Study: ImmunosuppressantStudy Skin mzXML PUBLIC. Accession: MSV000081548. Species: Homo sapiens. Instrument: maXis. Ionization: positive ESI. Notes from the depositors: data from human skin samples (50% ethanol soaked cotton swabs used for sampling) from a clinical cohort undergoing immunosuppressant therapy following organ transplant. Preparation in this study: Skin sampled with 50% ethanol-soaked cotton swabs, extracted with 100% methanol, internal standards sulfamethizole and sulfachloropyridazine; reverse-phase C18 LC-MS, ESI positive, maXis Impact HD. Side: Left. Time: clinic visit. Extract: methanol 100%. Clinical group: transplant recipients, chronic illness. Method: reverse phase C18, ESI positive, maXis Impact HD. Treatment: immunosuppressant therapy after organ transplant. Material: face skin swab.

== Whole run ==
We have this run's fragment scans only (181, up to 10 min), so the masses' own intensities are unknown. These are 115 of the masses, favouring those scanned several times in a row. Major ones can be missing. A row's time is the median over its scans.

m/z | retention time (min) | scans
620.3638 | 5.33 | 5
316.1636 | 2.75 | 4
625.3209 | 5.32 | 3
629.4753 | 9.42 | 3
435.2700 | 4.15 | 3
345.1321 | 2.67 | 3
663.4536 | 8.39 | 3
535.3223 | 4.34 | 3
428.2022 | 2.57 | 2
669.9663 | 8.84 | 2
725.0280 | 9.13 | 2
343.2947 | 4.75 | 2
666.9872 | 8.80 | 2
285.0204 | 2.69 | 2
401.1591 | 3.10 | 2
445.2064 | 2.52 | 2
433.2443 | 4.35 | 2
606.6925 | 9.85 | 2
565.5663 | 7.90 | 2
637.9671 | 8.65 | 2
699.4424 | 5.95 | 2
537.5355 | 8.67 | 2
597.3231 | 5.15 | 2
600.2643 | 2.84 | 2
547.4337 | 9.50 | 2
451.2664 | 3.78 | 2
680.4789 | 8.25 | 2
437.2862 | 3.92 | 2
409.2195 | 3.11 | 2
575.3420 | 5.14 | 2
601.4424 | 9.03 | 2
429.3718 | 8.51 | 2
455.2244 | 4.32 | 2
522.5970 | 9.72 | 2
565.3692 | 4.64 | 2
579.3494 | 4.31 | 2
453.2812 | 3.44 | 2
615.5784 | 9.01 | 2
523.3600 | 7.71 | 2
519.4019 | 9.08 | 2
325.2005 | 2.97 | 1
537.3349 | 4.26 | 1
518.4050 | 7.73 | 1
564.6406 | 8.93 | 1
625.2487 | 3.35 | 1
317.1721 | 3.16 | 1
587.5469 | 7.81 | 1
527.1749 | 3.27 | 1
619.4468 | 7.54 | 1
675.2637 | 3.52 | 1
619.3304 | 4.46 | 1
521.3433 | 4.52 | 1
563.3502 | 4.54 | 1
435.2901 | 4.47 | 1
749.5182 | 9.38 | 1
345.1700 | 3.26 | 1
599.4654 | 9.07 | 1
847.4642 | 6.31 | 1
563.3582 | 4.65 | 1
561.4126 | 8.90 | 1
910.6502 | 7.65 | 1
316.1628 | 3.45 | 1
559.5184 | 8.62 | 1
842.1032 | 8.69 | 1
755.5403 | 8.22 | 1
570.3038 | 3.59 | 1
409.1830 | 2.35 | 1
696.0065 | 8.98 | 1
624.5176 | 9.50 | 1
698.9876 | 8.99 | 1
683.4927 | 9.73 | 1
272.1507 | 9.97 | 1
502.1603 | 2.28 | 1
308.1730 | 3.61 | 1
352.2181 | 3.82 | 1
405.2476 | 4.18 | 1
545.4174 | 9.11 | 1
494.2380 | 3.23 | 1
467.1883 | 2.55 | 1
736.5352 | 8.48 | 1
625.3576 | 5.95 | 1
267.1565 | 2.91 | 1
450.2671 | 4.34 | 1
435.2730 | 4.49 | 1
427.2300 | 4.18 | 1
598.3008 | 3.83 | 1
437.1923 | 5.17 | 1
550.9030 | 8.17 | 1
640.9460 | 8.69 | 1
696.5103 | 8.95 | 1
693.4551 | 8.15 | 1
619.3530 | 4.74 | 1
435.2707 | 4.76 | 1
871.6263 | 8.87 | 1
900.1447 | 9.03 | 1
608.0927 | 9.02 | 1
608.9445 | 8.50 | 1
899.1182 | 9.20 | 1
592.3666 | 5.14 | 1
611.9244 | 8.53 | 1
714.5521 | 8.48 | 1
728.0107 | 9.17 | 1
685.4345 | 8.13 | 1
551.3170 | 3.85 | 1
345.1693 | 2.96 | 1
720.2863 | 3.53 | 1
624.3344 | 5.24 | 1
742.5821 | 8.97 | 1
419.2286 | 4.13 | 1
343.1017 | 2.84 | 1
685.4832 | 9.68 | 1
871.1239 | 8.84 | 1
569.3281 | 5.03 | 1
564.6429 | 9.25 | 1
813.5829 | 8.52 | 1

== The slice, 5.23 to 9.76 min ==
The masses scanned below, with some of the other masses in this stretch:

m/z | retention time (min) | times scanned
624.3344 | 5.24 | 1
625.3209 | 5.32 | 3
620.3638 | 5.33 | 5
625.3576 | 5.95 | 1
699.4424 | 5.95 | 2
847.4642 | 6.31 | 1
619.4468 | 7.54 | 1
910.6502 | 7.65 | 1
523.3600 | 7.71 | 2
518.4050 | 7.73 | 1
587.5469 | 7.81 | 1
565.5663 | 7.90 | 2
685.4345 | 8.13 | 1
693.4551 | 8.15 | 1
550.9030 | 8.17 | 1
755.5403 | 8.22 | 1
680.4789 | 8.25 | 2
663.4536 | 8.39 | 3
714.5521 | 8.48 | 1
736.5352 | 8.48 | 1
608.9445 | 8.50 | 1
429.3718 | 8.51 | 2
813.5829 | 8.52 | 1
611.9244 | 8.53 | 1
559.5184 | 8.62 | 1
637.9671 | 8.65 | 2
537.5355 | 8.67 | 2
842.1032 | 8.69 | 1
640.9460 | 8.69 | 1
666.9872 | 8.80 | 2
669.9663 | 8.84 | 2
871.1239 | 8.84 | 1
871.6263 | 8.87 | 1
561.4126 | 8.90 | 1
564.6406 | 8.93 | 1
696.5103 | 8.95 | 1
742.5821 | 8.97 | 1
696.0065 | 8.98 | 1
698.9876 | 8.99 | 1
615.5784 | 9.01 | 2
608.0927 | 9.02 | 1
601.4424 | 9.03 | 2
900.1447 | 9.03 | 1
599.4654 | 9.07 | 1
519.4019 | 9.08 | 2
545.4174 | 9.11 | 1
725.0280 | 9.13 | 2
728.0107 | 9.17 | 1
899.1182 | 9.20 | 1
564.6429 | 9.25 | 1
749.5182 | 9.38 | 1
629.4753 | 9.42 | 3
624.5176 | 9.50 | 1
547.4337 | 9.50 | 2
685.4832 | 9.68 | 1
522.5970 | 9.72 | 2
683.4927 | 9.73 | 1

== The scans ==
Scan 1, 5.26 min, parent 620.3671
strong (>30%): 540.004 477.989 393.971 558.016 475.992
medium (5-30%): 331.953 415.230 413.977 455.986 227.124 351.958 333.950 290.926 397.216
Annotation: The ion is C30H54NO12+. A better scan would help confirm this. Some main peaks are unassigned, so the spectrum may be mixed.

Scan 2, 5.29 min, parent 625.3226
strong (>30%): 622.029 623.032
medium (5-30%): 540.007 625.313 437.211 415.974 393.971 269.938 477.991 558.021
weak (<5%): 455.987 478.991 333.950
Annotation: Ion formula probably C30H50NaO12+. A better scan would help confirm this. Some main peaks are unassigned, so the spectrum may be mixed.

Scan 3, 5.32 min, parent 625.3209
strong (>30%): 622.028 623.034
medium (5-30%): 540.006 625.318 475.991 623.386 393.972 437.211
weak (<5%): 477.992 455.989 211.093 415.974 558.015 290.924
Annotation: Ion formula probably C30H50NaO12+. A better scan would help confirm this. Some main peaks are unassigned, so the spectrum may be mixed.

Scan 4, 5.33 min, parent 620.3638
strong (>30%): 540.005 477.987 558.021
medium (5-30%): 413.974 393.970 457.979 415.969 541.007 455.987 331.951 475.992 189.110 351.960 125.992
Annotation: The ion is C30H54NO12+. A better scan would help confirm this. Some main peaks are unassigned, so the spectrum may be mixed.

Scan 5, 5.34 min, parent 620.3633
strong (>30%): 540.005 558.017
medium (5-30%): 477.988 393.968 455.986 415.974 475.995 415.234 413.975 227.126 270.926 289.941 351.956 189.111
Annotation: The ion is C30H54NO12+. A better scan would help confirm this. Some main peaks are unassigned, so the spectrum may be mixed.

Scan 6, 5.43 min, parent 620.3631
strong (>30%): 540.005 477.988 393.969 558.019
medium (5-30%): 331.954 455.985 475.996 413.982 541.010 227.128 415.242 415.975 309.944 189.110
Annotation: The ion is C30H54NO12+. A better scan would help confirm this. Some main peaks are unassigned, so the spectrum may be mixed.

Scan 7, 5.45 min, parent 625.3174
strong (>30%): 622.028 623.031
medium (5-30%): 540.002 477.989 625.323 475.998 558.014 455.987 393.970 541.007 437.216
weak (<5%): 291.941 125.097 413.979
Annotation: Ion formula probably C30H50NaO12+. Another ion of the same compound would help confirm this. Some main peaks are unassigned, so the spectrum may be mixed.

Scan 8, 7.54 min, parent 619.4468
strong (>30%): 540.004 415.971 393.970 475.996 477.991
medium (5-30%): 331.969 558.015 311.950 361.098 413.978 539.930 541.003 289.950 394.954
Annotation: No confident match or formula.

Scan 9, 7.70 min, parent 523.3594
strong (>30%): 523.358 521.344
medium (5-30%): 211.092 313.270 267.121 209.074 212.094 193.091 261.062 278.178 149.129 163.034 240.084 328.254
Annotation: Ion formula probably C28H52NaO7+. A better scan would help confirm this.

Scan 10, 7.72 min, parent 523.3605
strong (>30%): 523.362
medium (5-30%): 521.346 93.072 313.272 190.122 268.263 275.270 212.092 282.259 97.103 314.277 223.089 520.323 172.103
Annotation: Ion formula probably C28H52NaO7+. A better scan would help confirm this.

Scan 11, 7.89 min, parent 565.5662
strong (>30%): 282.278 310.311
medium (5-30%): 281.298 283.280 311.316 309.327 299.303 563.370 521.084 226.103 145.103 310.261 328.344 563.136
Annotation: Likely N-[2-(hexadecanoylamino)ethyl]octadecanamide, CCCCCCCCCCCCCCCCCC(=O)NCCNC(=O)CCCCCCCCCCCCCCC or a close isomer (C36H72N2O2, [M+H]+). Confidence 0.73. Likely class: Fatty Acyls. A better scan would help confirm this.
Peaks:
282.278 C18H36NO+
309.327 C20H41N2+
310.311 C20H40NO+

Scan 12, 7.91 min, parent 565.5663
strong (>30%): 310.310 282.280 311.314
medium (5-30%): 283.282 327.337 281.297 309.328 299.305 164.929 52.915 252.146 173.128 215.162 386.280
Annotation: Tentatively N-[2-(hexadecanoylamino)ethyl]octadecanamide, CCCCCCCCCCCCCCCCCC(=O)NCCNC(=O)CCCCCCCCCCCCCCC or a related isomer (C36H72N2O2, [M+H]+). A better scan would help confirm this. Confidence 0.69.
Peaks:
173.128 C8H17N2O2+
282.280 C18H36NO+
299.305 C18H39N2O+
309.328 C20H41N2+
310.310 C20H40NO+
327.337 C20H43N2O+

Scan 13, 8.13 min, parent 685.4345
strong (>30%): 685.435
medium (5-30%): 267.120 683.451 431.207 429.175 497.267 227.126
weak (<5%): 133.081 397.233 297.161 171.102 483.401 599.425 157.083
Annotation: Ion formula probably C42H63NaO4P+. Another ion of the same compound would help confirm this.

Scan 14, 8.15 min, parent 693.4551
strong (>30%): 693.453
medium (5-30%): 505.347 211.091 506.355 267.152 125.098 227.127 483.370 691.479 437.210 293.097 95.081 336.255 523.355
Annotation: The ion is C37H66NaO10+. A better scan would help confirm this.

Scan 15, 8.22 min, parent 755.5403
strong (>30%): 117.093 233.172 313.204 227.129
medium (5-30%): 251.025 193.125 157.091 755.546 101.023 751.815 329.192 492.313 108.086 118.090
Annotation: Low-mass fragments fit 101.023 C4H5O3+.

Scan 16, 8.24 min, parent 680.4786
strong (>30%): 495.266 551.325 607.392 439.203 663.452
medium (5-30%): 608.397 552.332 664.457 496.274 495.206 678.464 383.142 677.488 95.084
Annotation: [M+NH4]+ of C42H63O4P, probably Tris(2,4-di-tert-butylphenyl)phosphate, CC(C)(C)c1ccc(OP(=O)(Oc2ccc(C(C)(C)C)cc2C(C)(C)C)Oc2ccc(C(C)(C)C)cc2C(C)(C)C)c(C(C)(C)C)c1. Confidence 0.82. Likely class: Organic phosphoric acids and derivatives.
Candidates for C42H63O4P [M+NH4]+, with the chance of each:
Tris(2,4-di-tert-butylphenyl)phosphate, CC(C)(C)c1ccc(OP(=O)(Oc2ccc(C(C)(C)C)cc2C(C)(C)C)Oc2ccc(C(C)(C)C)cc2C(C)(C)C)c(C(C)(C)C)c1, p=0.82
none of these, p=0.18
Peaks:
383.142 C22H24O4P+
439.203 C26H32O4P+
495.266 C30H40O4P+
496.274 C30H41O4P+•
551.325 C34H48O4P+
607.392 C38H56O4P+
608.397 C38H57O4P+•
663.452 C42H64O4P+

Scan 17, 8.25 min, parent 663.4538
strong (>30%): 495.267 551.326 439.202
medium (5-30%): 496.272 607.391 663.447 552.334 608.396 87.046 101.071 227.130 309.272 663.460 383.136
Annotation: [M+H]+ of C42H63O4P, probably Tris(2,4-di-tert-butylphenyl)phosphate, CC(C)(C)c1ccc(OP(=O)(Oc2ccc(C(C)(C)C)cc2C(C)(C)C)Oc2ccc(C(C)(C)C)cc2C(C)(C)C)c(C(C)(C)C)c1. Confidence 0.77. Likely class: Organic phosphoric acids and derivatives.
Candidates for C42H63O4P [M+H]+, with the chance of each:
Tris(2,4-di-tert-butylphenyl)phosphate, CC(C)(C)c1ccc(OP(=O)(Oc2ccc(C(C)(C)C)cc2C(C)(C)C)Oc2ccc(C(C)(C)C)cc2C(C)(C)C)c(C(C)(C)C)c1, p=0.77
none of these, p=0.23
Peaks:
439.202 C26H32O4P+
495.267 C30H40O4P+
551.326 C34H48O4P+
552.334 C34H49O4P+•
607.391 C38H56O4P+
608.396 C38H57O4P+•
663.460 precursor

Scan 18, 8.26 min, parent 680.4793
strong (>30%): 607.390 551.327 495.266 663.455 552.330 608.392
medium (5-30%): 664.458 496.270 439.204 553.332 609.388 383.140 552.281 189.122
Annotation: [M+NH4]+ of C42H63O4P, probably Tris(2,4-di-tert-butylphenyl)phosphate, CC(C)(C)c1ccc(OP(=O)(Oc2ccc(C(C)(C)C)cc2C(C)(C)C)Oc2ccc(C(C)(C)C)cc2C(C)(C)C)c(C(C)(C)C)c1. Confidence 0.77. Likely class: Organic phosphoric acids and derivatives.
Candidates for C42H63O4P [M+NH4]+, with the chance of each:
Tris(2,4-di-tert-butylphenyl)phosphate, CC(C)(C)c1ccc(OP(=O)(Oc2ccc(C(C)(C)C)cc2C(C)(C)C)Oc2ccc(C(C)(C)C)cc2C(C)(C)C)c(C(C)(C)C)c1, p=0.77
none of these, p=0.23
Peaks:
383.140 C22H24O4P+
439.204 C26H32O4P+
495.266 C30H40O4P+
551.327 C34H48O4P+
607.390 C38H56O4P+
663.455 C42H64O4P+
664.458 C42H65O4P+•

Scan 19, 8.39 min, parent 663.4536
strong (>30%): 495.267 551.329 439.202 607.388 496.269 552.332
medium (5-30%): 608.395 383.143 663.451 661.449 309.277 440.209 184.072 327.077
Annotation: C42H63O4P, [M+H]+: Tris(2,4-di-tert-butylphenyl)phosphate or an isomer (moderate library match). CC(C)(C)c1ccc(OP(=O)(Oc2ccc(C(C)(C)C)cc2C(C)(C)C)Oc2ccc(C(C)(C)C)cc2C(C)(C)C)c(C(C)(C)C)c1.
Peaks:
327.077 C18H16O4P+
383.143 C22H24O4P+
439.202 C26H32O4P+
440.209 C26H33O4P+•
495.267 C30H40O4P+
551.329 C34H48O4P+
607.388 C38H56O4P+
663.451 precursor

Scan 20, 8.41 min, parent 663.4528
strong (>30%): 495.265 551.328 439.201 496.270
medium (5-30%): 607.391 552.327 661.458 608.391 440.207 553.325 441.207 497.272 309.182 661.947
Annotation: The ion is C42H64O4P+. A better scan would help confirm this.

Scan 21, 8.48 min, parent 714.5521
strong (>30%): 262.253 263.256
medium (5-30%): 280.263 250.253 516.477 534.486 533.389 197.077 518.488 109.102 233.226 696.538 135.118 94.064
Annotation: A weak lead: HexCer 34:2;O3, C40H75NO9, [M+H]+. Confidence 0.61.
Peaks:
94.064 C6H8N+
109.102 C8H13+
135.118 C10H15+
233.226 C17H29+
250.253 C17H32N+
262.253 C18H32N+
280.263 C18H34NO+
516.477 C34H62NO2+
534.486 C34H64NO3+
696.538 C40H74NO8+

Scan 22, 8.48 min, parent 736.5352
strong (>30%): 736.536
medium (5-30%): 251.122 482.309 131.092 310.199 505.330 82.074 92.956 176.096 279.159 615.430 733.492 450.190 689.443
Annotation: Comes out with scan 21, and the two masses fit one molecule, C40H75NO9, as [M+H]+ there and [M+Na]+ here. So this ion is probably C40H75NNaO9+.

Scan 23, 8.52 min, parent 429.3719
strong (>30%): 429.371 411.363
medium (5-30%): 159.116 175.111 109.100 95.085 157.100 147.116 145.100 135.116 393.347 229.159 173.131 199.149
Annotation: The ion is C29H49O2+. Confidence 0.99. Likely class: Steroids and steroid derivatives.
Candidates for C29H48O2 [M+H]+, with the chance of each:
6alpha-hydroxystigmast-4-en-3-one, CCC(CCC(C)C1CCC2C3CC(O)C4=CC(=O)CCC4(C)C3CCC12C)C(C)C, p=0.08
CCC(CCC(C)C1CCC2C3C(=O)C=C4CC(O)CCC4(C)C3CCC12C)C(C)C, p=0.07
CCC(CCC(C)C1CCC2C3C(C=O)=C4CC(O)CCC4(C)C3CCC12C)C(C)C, p=0.05
1alpha-Hydroxyvitamin D5, C=C1C(=CC=C2CCCC3(C)C2CCC3C(C)CCC(CC)C(C)C)CC(O)CC1O, p=0.04
none of these, p=0.76
Peaks:
95.085 C7H11+
109.100 C8H13+
135.116 C10H15+
145.100 C11H13+
147.116 C11H15+
159.116 C12H15+
199.149 C15H19+
229.159 C16H21O+
411.363 C29H47O+
429.371 precursor

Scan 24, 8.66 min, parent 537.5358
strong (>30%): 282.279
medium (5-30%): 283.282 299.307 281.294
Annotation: Tentatively N-[2-(hexadecanoylamino)ethyl]hexadecanamide, CCCCCCCCCCCCCCCC(=O)NCCNC(=O)CCCCCCCCCCCCCCC or a related isomer (C34H68N2O2, [M+H]+). Confidence 0.67. Likely class: Fatty Acyls.
Peaks:
281.294 C18H37N2+
282.279 C18H36NO+
299.307 C18H39N2O+

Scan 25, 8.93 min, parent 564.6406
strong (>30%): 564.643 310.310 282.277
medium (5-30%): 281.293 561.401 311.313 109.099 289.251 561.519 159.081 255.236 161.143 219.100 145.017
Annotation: Ion formula probably C39H82N+. A better scan would help confirm this.

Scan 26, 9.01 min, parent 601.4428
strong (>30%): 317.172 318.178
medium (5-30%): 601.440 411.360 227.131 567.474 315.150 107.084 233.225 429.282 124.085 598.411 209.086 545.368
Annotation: Ion formula probably C37H61O6+. A better scan would help confirm this.

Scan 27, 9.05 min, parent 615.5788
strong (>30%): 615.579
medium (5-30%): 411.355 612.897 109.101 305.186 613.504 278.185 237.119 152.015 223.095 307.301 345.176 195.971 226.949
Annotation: Ion formula probably C38H76N2NaO2+. Another ion of the same compound would help confirm this.

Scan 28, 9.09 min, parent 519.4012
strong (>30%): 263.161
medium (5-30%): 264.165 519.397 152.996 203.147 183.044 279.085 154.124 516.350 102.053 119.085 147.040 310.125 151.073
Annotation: C30H56NaO5+; most likely C30H56O5 as [M+Na]+. No structure assigned. Confidence 0.92. Likely class: Fatty Acyls. A better scan would help confirm this.
Peaks:
119.085 C9H11+
151.073 C7H12NaO2+
263.161 C14H24NaO3+
519.397 precursor

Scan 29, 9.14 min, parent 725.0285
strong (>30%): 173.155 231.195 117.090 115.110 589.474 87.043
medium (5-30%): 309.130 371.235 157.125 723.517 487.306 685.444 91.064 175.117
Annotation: Low-mass fragments fit 173.155 C10H21O2+, 87.043 C4H7O2+.

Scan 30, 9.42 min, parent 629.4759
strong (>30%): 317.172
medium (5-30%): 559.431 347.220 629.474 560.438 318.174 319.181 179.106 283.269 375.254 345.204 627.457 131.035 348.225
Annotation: Tentatively CCCCCCCCCCCCCCC(O)C1CCC(C2CCC(C(O)CCCCCCCCC3=CC(C)OC3=O)O2)O1 or a related isomer (C37H66O6, [M+Na]+). Another ion of the same compound would help confirm this. Confidence 0.51.
Peaks:
131.035 C5H7O4+
317.172 C17H26NaO4+
375.254 C23H35O4+
559.431 C33H60NaO5+
629.474 precursor

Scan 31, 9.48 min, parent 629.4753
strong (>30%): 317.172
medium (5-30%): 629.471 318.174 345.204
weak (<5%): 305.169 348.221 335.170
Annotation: Ion formula probably C37H66NaO6+. Another ion of the same compound would help confirm this. Confidence 0.53.
Peaks:
317.172 C17H26NaO4+
629.471 precursor

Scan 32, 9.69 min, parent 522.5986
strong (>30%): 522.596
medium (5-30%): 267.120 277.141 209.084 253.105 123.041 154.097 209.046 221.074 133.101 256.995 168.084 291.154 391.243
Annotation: Ion formula probably C36H76N+. A better scan would help confirm this.

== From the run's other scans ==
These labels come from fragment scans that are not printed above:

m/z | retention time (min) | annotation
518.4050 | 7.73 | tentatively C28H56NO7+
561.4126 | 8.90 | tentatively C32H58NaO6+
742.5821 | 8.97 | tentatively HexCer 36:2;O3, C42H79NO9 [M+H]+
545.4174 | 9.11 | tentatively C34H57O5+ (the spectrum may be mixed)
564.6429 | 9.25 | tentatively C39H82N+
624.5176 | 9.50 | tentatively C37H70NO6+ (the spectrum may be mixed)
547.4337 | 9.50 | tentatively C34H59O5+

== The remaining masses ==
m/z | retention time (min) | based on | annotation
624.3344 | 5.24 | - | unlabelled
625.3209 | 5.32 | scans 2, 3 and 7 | tentatively C30H50NaO12+ (the spectrum may be mixed)
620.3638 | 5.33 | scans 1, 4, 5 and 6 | probably C30H54NO12+ (the spectrum may be mixed)
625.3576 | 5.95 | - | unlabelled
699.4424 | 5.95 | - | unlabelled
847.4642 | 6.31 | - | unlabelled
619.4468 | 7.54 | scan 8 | unlabelled
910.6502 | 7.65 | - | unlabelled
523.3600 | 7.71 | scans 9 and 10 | tentatively C28H52NaO7+
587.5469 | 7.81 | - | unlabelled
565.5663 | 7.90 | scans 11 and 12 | likely N-[2-(hexadecanoylamino)ethyl]octadecanamide or an isomer, C36H72N2O2 [M+H]+, usually a lab contaminant
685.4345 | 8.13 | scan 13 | tentatively C42H63NaO4P+
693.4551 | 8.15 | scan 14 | probably C37H66NaO10+
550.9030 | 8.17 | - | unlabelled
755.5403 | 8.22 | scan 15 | unlabelled
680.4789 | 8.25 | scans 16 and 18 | likely Tris(2,4-di-tert-butylphenyl)phosphate, C42H63O4P [M+NH4]+, usually a lab contaminant
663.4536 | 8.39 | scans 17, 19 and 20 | likely Tris(2,4-di-tert-butylphenyl)phosphate, C42H63O4P [M+H]+, usually a lab contaminant
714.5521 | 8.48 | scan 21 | tentatively HexCer 34:2;O3, C40H75NO9 [M+H]+
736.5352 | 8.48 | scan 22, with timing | probably [M+Na]+ of the molecule that gives 714.5521 (tentatively HexCer 34:2;O3)
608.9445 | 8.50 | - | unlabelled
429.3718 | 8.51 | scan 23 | C29H49O2+
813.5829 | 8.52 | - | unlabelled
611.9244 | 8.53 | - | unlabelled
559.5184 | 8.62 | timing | probably [M+Na]+ of the molecule that gives 537.5355 (tentatively N-[2-(hexadecanoylamino)ethyl]hexadecanamide or an isomer), usually a lab contaminant
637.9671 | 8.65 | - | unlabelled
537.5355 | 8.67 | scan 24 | tentatively N-[2-(hexadecanoylamino)ethyl]hexadecanamide or an isomer, C34H68N2O2 [M+H]+, usually a lab contaminant
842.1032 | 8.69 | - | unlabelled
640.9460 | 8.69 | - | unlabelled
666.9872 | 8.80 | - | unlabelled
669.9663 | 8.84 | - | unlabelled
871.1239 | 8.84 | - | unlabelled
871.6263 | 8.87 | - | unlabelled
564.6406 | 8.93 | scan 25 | tentatively C39H82N+
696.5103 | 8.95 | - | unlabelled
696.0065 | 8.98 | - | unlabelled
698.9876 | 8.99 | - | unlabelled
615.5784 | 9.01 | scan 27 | tentatively C38H76N2NaO2+
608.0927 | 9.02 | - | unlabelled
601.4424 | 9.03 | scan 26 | tentatively C37H61O6+
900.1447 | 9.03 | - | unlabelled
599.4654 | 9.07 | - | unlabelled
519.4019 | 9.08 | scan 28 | probably C30H56O5 [M+Na]+
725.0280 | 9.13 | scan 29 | unlabelled
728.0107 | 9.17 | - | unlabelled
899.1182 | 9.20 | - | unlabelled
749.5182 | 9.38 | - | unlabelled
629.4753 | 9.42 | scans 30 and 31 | tentatively CCCCCCCCCCCCCCC(O)C1CCC(C2CCC(C(O)CCCCCCCCC3=CC(C)OC3=O)O2)O1 or an isomer, C37H66O6 [M+Na]+
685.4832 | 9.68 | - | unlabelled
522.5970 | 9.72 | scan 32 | tentatively C36H76N+
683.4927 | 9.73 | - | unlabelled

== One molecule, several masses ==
- At 8.48 min, 2 masses probably come from one molecule, tentatively HexCer 34:2;O3 (C40H75NO9): 714.5521 [M+H]+ and 736.5352 [M+Na]+.
- At 8.67 min, 2 masses probably come from one molecule, tentatively N-[2-(hexadecanoylamino)ethyl]hexadecanamide or an isomer (C34H68N2O2), usually a lab contaminant: 537.5355 [M+H]+ and 559.5184 [M+Na]+.